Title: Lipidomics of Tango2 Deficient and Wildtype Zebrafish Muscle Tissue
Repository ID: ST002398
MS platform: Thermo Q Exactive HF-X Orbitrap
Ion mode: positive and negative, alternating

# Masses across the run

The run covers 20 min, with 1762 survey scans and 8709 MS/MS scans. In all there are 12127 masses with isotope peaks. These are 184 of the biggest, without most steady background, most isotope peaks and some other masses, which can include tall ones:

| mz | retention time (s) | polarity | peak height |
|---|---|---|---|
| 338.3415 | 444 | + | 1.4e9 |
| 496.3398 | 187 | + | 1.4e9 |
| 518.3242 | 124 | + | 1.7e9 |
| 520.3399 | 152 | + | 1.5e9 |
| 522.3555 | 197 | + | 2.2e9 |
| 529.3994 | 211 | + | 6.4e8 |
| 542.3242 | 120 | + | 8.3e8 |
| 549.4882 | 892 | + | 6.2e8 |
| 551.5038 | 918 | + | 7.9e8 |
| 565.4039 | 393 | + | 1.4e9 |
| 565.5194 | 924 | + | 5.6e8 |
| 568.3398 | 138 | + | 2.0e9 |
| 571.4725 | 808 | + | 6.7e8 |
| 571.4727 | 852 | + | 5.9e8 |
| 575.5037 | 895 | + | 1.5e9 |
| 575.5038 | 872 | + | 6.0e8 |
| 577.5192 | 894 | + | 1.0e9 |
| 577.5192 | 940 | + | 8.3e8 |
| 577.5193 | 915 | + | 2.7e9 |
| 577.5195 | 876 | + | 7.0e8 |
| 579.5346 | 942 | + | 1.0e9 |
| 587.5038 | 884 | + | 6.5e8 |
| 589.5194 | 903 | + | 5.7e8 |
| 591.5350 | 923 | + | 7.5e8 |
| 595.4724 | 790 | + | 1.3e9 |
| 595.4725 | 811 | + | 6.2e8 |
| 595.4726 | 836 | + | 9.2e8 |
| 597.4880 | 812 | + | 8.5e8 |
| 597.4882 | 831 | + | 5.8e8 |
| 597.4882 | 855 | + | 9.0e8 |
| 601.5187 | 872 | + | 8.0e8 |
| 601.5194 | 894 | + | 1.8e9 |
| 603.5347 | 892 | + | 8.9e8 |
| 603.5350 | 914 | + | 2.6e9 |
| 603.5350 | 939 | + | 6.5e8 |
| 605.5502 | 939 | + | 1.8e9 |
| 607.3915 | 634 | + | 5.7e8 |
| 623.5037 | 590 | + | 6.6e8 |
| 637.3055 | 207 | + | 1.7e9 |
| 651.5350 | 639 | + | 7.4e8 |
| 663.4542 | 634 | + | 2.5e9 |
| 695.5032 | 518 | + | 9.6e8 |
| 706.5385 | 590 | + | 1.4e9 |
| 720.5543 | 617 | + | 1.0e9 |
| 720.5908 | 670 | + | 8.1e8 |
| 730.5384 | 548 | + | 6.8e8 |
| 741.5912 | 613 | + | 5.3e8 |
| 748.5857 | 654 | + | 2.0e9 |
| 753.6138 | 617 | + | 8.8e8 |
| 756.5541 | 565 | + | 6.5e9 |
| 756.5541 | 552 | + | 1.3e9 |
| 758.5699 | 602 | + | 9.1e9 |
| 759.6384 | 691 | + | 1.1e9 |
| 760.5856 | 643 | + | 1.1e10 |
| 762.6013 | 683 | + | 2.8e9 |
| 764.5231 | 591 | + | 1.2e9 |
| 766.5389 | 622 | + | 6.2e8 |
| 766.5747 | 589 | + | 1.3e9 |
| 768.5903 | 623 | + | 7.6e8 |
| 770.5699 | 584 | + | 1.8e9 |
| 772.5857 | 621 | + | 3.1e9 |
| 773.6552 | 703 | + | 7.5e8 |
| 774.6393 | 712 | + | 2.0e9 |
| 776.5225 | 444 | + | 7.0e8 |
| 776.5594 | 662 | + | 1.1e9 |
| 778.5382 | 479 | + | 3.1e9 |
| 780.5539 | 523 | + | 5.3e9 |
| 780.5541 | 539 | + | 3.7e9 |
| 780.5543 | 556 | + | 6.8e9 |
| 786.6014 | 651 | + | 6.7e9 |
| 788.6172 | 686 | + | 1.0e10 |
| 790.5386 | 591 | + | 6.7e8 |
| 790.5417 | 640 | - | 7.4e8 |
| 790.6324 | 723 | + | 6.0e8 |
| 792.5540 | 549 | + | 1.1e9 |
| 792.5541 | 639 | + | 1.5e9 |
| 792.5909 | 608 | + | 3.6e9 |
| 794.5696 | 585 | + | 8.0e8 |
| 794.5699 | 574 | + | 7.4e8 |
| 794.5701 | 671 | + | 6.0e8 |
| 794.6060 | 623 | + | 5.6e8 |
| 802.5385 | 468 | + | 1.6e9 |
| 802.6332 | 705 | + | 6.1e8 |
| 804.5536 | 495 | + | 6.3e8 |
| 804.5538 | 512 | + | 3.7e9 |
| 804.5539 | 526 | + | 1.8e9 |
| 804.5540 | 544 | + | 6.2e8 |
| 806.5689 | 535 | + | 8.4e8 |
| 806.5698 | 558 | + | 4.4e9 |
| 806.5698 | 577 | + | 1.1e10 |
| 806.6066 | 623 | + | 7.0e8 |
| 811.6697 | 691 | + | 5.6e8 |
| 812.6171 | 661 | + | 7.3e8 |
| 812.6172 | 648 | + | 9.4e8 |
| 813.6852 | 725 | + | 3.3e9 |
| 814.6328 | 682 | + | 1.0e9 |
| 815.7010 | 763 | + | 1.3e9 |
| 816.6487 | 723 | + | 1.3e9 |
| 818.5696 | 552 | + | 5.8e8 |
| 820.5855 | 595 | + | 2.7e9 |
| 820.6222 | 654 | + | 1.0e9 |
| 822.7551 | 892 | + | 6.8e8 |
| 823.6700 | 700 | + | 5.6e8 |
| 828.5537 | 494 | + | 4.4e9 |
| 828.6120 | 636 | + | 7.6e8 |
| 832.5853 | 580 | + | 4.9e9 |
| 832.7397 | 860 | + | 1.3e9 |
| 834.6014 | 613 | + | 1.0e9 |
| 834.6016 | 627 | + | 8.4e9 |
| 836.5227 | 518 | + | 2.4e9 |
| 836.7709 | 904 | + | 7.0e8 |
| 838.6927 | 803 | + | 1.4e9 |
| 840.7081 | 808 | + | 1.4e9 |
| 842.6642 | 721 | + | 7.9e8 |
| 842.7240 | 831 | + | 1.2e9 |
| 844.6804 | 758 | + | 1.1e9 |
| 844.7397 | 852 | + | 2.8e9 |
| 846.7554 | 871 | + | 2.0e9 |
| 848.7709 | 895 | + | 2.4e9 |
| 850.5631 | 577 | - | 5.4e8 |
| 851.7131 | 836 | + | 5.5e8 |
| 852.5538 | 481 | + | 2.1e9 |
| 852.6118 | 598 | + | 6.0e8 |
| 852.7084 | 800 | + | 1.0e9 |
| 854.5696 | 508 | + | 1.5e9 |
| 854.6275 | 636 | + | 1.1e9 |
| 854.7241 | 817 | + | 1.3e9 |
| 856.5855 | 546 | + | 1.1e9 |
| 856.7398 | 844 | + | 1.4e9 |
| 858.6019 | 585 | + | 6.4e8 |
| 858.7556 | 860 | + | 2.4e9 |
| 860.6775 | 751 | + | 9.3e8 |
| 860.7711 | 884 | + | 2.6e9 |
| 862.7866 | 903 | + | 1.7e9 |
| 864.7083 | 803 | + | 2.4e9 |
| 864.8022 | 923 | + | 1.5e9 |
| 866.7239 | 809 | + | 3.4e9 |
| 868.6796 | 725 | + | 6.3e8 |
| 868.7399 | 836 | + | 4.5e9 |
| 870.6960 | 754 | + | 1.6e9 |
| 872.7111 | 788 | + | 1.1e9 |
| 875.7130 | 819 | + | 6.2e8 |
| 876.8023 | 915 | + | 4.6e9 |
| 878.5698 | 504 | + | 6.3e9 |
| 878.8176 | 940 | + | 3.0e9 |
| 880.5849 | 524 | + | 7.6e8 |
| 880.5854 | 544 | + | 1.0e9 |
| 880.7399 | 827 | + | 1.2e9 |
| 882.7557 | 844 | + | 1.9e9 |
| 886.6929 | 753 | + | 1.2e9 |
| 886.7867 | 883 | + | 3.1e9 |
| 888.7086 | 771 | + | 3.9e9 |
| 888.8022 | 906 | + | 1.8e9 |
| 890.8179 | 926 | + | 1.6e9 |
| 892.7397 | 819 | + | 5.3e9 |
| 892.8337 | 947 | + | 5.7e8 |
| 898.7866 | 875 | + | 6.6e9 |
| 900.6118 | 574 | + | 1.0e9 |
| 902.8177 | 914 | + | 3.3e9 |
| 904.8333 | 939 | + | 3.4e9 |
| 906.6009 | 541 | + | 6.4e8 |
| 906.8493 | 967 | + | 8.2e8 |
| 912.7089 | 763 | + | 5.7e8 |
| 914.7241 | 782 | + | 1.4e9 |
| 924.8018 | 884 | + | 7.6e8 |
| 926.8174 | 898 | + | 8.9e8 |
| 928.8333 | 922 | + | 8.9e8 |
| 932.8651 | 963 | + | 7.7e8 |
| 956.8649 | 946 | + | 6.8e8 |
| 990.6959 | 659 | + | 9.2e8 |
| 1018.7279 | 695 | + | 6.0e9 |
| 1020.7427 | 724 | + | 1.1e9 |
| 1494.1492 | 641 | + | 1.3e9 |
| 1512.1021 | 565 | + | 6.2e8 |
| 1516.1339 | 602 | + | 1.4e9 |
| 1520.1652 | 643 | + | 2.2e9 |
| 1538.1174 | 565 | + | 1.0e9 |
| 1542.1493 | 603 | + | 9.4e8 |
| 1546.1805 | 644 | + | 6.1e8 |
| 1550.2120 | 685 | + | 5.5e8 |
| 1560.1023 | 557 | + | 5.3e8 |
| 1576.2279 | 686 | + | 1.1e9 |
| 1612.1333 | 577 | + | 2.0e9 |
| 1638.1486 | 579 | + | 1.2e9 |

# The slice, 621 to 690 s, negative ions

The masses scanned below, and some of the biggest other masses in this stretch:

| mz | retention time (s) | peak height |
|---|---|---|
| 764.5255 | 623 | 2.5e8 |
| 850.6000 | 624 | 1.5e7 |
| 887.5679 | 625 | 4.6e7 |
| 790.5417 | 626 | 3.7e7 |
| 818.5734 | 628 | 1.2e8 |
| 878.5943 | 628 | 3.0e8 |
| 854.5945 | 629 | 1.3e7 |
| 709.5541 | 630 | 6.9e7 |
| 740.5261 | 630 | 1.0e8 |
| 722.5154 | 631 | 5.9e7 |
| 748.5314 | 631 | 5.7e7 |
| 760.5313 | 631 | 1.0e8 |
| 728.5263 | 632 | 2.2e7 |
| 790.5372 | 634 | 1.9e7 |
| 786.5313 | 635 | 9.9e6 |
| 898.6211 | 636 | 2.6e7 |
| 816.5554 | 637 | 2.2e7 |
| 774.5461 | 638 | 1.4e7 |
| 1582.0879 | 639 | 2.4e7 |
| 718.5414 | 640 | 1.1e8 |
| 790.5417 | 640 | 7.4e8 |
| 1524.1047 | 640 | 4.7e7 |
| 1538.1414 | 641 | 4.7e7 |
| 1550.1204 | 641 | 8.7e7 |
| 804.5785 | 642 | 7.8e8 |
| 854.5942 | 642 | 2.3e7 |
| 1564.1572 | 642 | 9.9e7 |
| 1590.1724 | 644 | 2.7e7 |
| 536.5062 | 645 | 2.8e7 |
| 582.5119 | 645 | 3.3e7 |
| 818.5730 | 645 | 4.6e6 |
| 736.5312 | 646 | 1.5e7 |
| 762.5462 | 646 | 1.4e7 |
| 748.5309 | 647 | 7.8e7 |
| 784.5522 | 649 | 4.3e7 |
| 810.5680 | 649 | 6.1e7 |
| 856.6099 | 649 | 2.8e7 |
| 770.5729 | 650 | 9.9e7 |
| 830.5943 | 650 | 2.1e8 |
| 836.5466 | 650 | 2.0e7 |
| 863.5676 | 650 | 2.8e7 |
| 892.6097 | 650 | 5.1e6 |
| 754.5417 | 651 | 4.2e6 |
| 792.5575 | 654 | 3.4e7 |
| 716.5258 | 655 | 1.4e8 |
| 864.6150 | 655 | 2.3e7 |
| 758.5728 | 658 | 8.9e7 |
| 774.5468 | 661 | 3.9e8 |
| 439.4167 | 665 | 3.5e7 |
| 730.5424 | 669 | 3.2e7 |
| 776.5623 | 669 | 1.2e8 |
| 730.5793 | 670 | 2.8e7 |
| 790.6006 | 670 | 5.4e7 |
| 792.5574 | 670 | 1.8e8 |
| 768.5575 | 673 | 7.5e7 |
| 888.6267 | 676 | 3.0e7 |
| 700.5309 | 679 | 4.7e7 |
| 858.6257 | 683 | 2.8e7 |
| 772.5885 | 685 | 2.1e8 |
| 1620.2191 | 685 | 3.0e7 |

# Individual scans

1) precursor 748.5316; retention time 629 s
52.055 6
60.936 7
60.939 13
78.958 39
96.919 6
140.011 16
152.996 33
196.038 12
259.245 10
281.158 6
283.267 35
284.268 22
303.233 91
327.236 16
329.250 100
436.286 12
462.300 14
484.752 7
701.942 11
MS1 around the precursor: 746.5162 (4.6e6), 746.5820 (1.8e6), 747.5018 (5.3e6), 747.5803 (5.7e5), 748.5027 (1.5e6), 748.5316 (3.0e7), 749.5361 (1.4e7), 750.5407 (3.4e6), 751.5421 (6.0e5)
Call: Lipid PE O-38:6 (C43H76NO7P, [M-H]-); chains and positions are not fixed. A better scan would help confirm this. Estimated probability 0.91.
Fragment ions: 152.996: C3H6O5P-; 196.038: C5H11NO5P-; 259.245: C19H31-; 303.233: C20H31O2-; 327.236: C22H31O2-; 329.250: C22H33O2-; 436.286: C21H43NO6P-; 462.300: C23H45NO6P-

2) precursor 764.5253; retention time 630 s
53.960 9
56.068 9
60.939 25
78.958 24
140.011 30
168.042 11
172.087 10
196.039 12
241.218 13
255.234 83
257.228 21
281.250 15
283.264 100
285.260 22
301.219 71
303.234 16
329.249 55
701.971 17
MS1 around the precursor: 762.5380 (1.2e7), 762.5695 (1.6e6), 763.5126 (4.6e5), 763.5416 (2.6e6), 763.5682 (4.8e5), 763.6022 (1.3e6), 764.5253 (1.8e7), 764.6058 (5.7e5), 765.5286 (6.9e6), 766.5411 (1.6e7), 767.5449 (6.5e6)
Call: Lipid: PE 38:5 (C43H76NO8P, [M-H]-).
Fragment ions: 140.011: C6H4O4-•; 196.039: C5H11NO5P-; 241.218: C15H29O2-; 255.234: C16H31O2-; 257.228: C19H29-; 281.250: C18H33O2-; 285.260: C21H33-; 301.219: C20H29O2-; 303.234: C20H31O2-; 329.249: C22H33O2-

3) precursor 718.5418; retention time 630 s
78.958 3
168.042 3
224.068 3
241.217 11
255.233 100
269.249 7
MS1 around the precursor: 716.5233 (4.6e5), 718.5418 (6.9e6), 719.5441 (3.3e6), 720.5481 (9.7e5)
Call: Probably PE 34:0, C39H78NO8P, as [M-H]-. Estimated probability 0.88.
Fragment ions: 241.217: C15H29O2-; 255.233: C16H31O2-; 269.249: C17H33O2-

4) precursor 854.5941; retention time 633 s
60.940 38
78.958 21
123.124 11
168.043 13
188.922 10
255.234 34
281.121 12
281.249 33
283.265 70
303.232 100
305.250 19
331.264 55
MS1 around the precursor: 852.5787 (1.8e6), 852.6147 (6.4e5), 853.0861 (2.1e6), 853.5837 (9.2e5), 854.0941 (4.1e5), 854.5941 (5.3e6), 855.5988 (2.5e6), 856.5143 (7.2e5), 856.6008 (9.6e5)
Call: Ion formula probably C47H85NO10P-. Another ion of the same compound would help confirm this. Estimated probability 0.76.
Fragment ions: 168.043: C8H8O4-•; 255.234: C16H31O2-; 281.121: C21H15N-•; 281.249: C18H33O2-; 283.265: C18H35O2-; 305.250: C20H33O2-; 331.264: C22H35O2-

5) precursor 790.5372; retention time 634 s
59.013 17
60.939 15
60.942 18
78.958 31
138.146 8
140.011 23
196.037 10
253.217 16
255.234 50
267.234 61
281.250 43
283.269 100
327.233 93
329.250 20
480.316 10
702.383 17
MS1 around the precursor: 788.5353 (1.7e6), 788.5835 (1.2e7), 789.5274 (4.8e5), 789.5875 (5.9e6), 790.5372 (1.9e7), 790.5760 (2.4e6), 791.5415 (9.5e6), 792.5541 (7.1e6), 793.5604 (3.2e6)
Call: PE 18:1_22:5, C45H78NO8P, [M-H]-; phosphatidylethanolamine by its class-specific fragments.
Fragment ions: 255.234: C16H31O2-; 267.234: C17H31O2-; 281.250: C18H33O2-; 327.233: C22H31O2-; 329.250: C22H33O2-

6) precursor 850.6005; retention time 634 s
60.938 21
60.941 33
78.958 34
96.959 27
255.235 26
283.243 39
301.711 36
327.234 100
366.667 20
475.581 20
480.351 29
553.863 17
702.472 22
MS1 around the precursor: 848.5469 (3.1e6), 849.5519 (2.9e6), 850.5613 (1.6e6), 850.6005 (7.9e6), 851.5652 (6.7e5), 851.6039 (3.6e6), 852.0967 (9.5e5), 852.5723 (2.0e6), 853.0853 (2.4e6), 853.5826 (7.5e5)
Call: Ion formula probably C48H85NO9P-.
Fragment ions: 255.235: C16H31O2-; 283.243: C21H31-; 327.234: C22H31O2-; 480.351: C31H46NO3-; 702.472: C37H69NO9P-

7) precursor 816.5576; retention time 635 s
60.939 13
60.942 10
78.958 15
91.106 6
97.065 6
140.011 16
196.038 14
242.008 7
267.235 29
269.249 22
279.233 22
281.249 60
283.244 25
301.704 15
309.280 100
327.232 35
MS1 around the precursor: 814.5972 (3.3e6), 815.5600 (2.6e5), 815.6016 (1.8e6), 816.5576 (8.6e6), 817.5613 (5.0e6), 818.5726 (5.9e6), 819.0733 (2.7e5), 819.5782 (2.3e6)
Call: Tentatively the lipid PE 42:7 (C47H80NO8P, [M-H]-). A better scan would help confirm this. Estimated probability 0.54.
Fragment ions: 97.065: C6H9O-; 196.038: C5H11NO5P-; 242.008: C5H9NO8P-; 267.235: C17H31O2-; 269.249: C17H33O2-; 279.233: C18H31O2-; 281.249: C18H33O2-; 283.244: C21H31-; 309.280: C20H37O2-; 327.232: C15H36O5P-

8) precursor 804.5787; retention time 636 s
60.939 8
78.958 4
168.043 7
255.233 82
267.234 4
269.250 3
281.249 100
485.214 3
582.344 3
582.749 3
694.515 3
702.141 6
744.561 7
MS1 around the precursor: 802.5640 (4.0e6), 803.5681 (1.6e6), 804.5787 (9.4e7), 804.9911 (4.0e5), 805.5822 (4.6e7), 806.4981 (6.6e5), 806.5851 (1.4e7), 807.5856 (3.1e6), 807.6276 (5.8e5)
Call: The fragments point to phosphatidylcholine: PC 16:0_18:1, C42H82NO8P, [M+HCOO]-. Chain lengths come from the fragments; sn-positions and double-bond positions are open.
Fragment ions: 255.233: C16H31O2-; 267.234: C17H31O2-; 281.249: C18H33O2-; 744.561: C41H79NO8P- (C2H4O2 lost)

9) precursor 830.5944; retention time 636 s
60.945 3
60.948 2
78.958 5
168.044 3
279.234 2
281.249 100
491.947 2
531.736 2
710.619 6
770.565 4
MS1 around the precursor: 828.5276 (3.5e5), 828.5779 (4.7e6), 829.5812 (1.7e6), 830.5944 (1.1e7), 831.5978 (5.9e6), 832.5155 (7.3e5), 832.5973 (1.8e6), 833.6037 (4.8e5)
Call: Tentatively the lipid PE 38:2 (C43H82NO8P, [M+CH3COO]-). Another ion of the same compound would help confirm this. Estimated probability 0.64.
Fragment ions: 281.249: C18H33O2-

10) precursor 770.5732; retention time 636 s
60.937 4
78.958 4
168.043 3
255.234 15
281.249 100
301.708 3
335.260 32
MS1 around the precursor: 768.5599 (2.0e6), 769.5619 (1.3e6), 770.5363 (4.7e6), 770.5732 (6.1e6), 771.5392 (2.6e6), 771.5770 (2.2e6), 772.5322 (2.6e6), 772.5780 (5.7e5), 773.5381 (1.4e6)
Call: Elutes with scan 9, and together they fit one molecule, C43H82NO8P, as [M+CH3COO]- there and [M-H]- here. The ion is then C43H81NO8P-.
Possible structures for C43H82NO8P [M-H]- (probability): PE-NMe2(18:1(11Z)/18:1(9Z)), CCCCCCC=CCCCCCCCCCC(=O)OCC(COP(=O)(O)OCCN(C)C)OC(=O)CCCCCCCC=CCCCCCCCC 0.11; something else 0.89
Fragment ions: 255.234: C16H31O2-; 281.249: C18H33O2-; 335.260: C21H35O3-

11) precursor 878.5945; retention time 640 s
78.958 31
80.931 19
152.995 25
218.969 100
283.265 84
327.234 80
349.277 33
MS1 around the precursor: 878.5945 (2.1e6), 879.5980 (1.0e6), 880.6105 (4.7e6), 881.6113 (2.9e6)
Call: Ion formula probably C49H85NO10P-. A better scan would help confirm this. Estimated probability 0.70.
Fragment ions: 283.265: C18H35O2-; 327.234: C22H31O2-; 349.277: C22H37O3-

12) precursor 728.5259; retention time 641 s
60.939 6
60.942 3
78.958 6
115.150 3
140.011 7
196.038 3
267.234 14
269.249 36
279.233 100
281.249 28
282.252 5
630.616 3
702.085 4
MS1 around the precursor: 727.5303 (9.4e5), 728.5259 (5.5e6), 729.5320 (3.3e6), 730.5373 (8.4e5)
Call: Fragments are those of a phosphatidylethanolamine. Mass fits PE 35:2, C40H76NO8P, as [M-H]-.
Fragment ions: 140.011: C2H7NO4P-; 267.234: C17H31O2-; 269.249: C17H33O2-; 279.233: C18H31O2-; 281.249: C18H33O2-

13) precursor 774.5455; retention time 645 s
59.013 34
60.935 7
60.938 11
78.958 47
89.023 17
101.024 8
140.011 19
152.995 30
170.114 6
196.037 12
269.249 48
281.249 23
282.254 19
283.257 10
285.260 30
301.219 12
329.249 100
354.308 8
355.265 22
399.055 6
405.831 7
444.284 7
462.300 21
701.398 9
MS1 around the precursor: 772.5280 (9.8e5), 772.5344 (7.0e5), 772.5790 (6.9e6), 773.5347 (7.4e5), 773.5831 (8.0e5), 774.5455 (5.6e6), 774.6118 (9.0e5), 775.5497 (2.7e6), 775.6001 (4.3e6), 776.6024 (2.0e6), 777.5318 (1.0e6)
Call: Probably PE O-40:7, C45H78NO7P, as [M-H]-. Estimated probability 0.89.
Fragment ions: 269.249: C17H33O2-; 281.249: C18H33O2-; 285.260: C21H33-; 301.219: C20H29O2-; 329.249: C22H33O2-; 355.265: C24H35O2-; 462.300: C23H45NO6P-

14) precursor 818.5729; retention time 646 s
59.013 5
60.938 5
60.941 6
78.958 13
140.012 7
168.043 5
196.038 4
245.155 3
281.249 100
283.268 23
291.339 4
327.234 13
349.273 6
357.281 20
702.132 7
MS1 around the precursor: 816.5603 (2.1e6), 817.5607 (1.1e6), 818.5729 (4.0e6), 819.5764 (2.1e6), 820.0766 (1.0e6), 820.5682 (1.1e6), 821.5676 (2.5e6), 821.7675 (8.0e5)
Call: Fragments are those of a phosphatidylethanolamine. Mass fits PE 18:1_24:5, C47H82NO8P, as [M-H]-.
Fragment ions: 140.012: C2H7NO4P-; 281.249: C18H33O2-; 327.234: C22H31O2-; 357.281: C24H37O2-

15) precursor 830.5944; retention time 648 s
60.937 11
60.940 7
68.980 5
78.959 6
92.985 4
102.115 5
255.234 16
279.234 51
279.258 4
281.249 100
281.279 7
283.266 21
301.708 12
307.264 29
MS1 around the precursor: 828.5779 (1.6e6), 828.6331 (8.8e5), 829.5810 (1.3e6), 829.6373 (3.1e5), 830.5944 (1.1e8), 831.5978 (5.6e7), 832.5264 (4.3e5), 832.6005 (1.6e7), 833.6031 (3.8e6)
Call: Likely formula C44H84NO8P ([M+HCOO]-, ion C45H85NO10P-). Estimated probability 0.78. Class: Glycerophospholipids.
Fragment ions: 78.959: O3P-; 255.234: C16H31O2-; 279.234: C18H31O2-; 281.249: C18H33O2-; 283.266: C18H35O2-

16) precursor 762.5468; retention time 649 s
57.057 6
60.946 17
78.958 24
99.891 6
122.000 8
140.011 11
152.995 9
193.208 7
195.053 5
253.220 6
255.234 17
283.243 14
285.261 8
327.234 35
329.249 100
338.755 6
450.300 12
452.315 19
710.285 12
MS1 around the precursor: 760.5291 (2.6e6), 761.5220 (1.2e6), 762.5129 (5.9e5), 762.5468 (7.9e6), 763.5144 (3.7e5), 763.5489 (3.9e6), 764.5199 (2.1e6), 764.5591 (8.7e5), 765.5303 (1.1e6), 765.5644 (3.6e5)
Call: Likely formula C44H78NO7P ([M-H]-, ion C44H77NO7P-). Estimated probability 0.86. Class: Glycerophospholipids.
Fragment ions: 255.234: C16H31O2-; 283.243: C21H31-; 285.261: C21H33-; 327.234: C22H31O2-; 329.249: C22H33O2-; 450.300: C22H45NO6P-; 452.315: C22H47NO6P-

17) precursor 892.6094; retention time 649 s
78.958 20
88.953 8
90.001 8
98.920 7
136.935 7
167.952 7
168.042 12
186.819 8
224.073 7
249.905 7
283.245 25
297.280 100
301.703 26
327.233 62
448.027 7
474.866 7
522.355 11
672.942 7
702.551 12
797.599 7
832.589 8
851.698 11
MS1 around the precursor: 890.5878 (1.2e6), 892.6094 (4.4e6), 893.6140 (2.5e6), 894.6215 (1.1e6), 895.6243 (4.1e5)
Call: phosphatidylcholine; PC 19:0_22:6; C49H86NO8P; [M+HCOO]-.
Fragment ions: 224.073: C14H10NO2-; 283.245: C21H31-; 297.280: C19H37O2-; 327.233: C15H36O5P-; 832.589: C48H83NO8P- (C2H4O2 lost)

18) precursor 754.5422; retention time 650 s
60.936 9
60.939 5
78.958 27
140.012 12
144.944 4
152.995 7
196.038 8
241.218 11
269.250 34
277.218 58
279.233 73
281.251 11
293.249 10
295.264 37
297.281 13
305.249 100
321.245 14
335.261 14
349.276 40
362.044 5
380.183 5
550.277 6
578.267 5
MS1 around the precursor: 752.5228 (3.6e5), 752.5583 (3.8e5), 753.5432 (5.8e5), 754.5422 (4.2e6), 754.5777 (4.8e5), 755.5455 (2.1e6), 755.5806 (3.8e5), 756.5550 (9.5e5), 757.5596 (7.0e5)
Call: Level 3: PE 37:3 | C42H78NO8P | [M-H]-.
Fragment ions: 140.012: C2H7NO4P-; 196.038: C5H11NO5P-; 241.218: C15H29O2-; 269.250: C17H33O2-; 277.218: C18H29O2-; 279.233: C18H31O2-; 293.249: C19H33O2-; 295.264: C19H35O2-; 297.281: C19H37O2-; 305.249: C20H33O2-; 321.245: C20H33O3-; 335.261: C21H35O3-; 349.276: C22H37O3-

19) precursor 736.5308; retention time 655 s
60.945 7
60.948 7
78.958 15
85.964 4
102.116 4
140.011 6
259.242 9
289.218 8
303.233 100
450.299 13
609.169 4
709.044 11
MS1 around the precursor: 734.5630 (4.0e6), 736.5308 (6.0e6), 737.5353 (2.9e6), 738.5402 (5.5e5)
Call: Likely formula C42H76NO7P ([M-H]-, ion C42H75NO7P-). Estimated probability 0.86. Class: Glycerophospholipids. A better scan would help confirm this.
Fragment ions: 289.218: C19H29O2-; 303.233: C20H31O2-

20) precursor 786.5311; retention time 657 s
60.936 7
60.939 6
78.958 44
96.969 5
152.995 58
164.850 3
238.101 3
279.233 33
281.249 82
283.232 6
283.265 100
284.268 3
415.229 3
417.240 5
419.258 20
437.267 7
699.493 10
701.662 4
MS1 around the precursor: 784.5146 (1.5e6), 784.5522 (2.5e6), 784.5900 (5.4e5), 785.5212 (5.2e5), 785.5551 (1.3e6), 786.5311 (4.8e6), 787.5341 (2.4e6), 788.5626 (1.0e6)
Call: Ion formula C42H77NO10P-; adduct and structure open. Estimated probability 1.00. Class: Glycerophospholipids.
Fragment ions: 279.233: C18H31O2-; 281.249: C18H33O2-; 283.265: C18H35O2-; 419.258: C21H40O6P-; 437.267: C21H42O7P-

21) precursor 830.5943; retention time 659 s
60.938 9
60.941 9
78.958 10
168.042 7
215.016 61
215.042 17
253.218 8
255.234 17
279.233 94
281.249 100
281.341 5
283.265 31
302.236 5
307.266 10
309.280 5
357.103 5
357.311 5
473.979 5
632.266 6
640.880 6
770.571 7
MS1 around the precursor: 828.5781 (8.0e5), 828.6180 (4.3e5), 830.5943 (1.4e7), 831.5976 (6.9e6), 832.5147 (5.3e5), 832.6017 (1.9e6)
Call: PC 18:1_18:1, C44H84NO8P, [M+HCOO]-; phosphatidylcholine by its class-specific fragments.
Fragment ions: 253.218: C16H29O2-; 255.234: C16H31O2-; 279.233: C18H31O2-; 281.249: C18H33O2-; 283.265: C18H35O2-; 302.236: C16H32NO4-; 307.266: C20H35O2-; 770.571: C43H81NO8P- (C2H4O2 lost)

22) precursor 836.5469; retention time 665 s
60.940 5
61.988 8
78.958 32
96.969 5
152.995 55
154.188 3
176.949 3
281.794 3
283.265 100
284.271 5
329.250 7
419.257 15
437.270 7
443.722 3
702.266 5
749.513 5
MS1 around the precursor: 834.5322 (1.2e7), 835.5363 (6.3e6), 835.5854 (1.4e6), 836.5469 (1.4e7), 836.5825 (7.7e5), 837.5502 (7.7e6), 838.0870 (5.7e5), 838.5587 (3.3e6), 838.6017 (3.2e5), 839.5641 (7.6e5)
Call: This mass peaks at the same time as that of scan 18, and the two masses fit one molecule, C42H78NO8P, as [M-H]- there and [M-H+CH3COONa]- here. From this scan alone: PS 18:0_22:5, C46H80NO10P, [M-H]-; phosphatidylserine by its class-specific fragments.
Fragment ions: 96.969: H2O4P-; 283.265: C18H35O2-; 329.250: C22H33O2-; 419.257: C21H40O6P-

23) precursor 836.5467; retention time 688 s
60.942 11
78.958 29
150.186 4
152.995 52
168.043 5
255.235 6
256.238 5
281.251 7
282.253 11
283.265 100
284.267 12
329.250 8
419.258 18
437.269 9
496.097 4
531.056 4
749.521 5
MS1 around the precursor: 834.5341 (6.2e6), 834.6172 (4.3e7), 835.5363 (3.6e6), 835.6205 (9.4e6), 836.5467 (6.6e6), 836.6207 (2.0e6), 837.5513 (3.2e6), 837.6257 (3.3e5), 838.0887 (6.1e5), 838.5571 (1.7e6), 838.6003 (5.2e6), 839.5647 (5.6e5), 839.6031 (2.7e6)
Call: This mass peaks at the same time as that of scan 18, and the two masses fit one molecule, C42H78NO8P, as [M-H]- there and [M-H+CH3COONa]- here. Without that clue: PS 18:0_22:5, C46H80NO10P, [M-H]-; phosphatidylserine by its class-specific fragments.
Fragment ions: 168.043: C4H11NO4P-; 255.235: C16H31O2-; 281.251: C18H33O2-; 283.265: C18H35O2-; 329.250: C22H33O2-; 419.258: C21H40O6P-; 437.269: C21H42O7P-

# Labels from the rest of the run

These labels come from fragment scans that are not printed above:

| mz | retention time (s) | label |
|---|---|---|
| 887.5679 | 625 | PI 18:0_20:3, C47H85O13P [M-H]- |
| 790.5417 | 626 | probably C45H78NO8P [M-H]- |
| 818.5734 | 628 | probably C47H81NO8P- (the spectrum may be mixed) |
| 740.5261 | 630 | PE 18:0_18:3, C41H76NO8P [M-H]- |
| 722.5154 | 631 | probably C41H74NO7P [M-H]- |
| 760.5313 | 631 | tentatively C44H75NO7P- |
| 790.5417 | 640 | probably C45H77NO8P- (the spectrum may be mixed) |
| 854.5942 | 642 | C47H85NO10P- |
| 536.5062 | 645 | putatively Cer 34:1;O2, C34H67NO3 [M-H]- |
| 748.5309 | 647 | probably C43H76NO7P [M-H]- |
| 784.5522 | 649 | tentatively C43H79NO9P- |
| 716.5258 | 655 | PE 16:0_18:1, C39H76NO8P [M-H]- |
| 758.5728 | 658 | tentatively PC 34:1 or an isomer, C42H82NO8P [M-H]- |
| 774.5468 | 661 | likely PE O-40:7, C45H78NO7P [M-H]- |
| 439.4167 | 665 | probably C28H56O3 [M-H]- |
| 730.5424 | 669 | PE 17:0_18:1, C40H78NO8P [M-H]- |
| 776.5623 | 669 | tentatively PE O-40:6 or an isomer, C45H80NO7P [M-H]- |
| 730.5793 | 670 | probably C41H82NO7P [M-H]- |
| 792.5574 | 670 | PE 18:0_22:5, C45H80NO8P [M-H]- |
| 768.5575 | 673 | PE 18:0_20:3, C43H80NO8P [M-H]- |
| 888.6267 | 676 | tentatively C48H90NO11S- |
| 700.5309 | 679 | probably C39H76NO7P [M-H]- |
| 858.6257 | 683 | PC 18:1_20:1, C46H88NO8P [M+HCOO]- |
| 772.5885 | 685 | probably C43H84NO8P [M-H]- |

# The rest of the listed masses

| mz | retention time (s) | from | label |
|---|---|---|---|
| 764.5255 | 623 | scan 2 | PE 38:5, C43H76NO8P [M-H]- |
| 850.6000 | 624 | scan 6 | tentatively C48H85NO9P- |
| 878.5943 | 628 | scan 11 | tentatively C49H85NO10P- |
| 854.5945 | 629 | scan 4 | tentatively C47H85NO10P- |
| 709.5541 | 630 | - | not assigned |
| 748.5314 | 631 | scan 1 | likely PE O-38:6, C43H76NO7P [M-H]- |
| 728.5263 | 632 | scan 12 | PE 35:2, C40H76NO8P [M-H]- |
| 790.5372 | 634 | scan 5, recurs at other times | PE 18:1_22:5, C45H78NO8P [M-H]- (perhaps background, or a peak's tail) |
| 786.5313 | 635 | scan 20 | C42H77NO10P- |
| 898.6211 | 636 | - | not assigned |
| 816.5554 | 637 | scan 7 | tentatively PE 42:7, C47H80NO8P [M-H]- |
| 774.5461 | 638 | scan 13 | likely PE O-40:7, C45H78NO7P [M-H]- |
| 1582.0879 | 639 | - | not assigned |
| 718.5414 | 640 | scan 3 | likely PE 34:0, C39H78NO8P [M-H]- |
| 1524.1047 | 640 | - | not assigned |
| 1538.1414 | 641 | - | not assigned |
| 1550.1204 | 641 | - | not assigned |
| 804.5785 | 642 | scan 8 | PC 16:0_18:1, C42H82NO8P [M+HCOO]- |
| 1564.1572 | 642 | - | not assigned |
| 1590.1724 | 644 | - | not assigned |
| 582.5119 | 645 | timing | probably [M+HCOO]- of the molecule that gives 536.5062 (putatively Cer 34:1;O2) |
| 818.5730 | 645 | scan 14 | PE 18:1_24:5, C47H82NO8P [M-H]- |
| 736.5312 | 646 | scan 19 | probably C42H76NO7P [M-H]- |
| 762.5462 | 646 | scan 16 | probably C44H78NO7P [M-H]- |
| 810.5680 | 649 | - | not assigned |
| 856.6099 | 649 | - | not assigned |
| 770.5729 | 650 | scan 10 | probably C43H82NO8P [M-H]- |
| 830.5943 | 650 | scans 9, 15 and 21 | PC 18:1_18:1, C44H84NO8P [M+HCOO]- |
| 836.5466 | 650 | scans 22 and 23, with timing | PS 18:0_22:5, C46H80NO10P [M-H]-, though it may just be [M-H+CH3COONa]- of the molecule that gives 754.5417 (PE 37:3) |
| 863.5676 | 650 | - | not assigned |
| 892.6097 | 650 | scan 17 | PC 19:0_22:6, C49H86NO8P [M+HCOO]- |
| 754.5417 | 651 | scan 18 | PE 37:3, C42H78NO8P [M-H]- |
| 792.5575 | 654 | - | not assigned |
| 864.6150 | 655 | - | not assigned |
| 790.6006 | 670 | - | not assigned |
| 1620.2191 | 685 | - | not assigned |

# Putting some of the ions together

- At 645 s, 2 masses probably come from one molecule, putatively Cer 34:1;O2 (C34H67NO3): 536.5062 [M-H]- and 582.5119 [M+HCOO]-.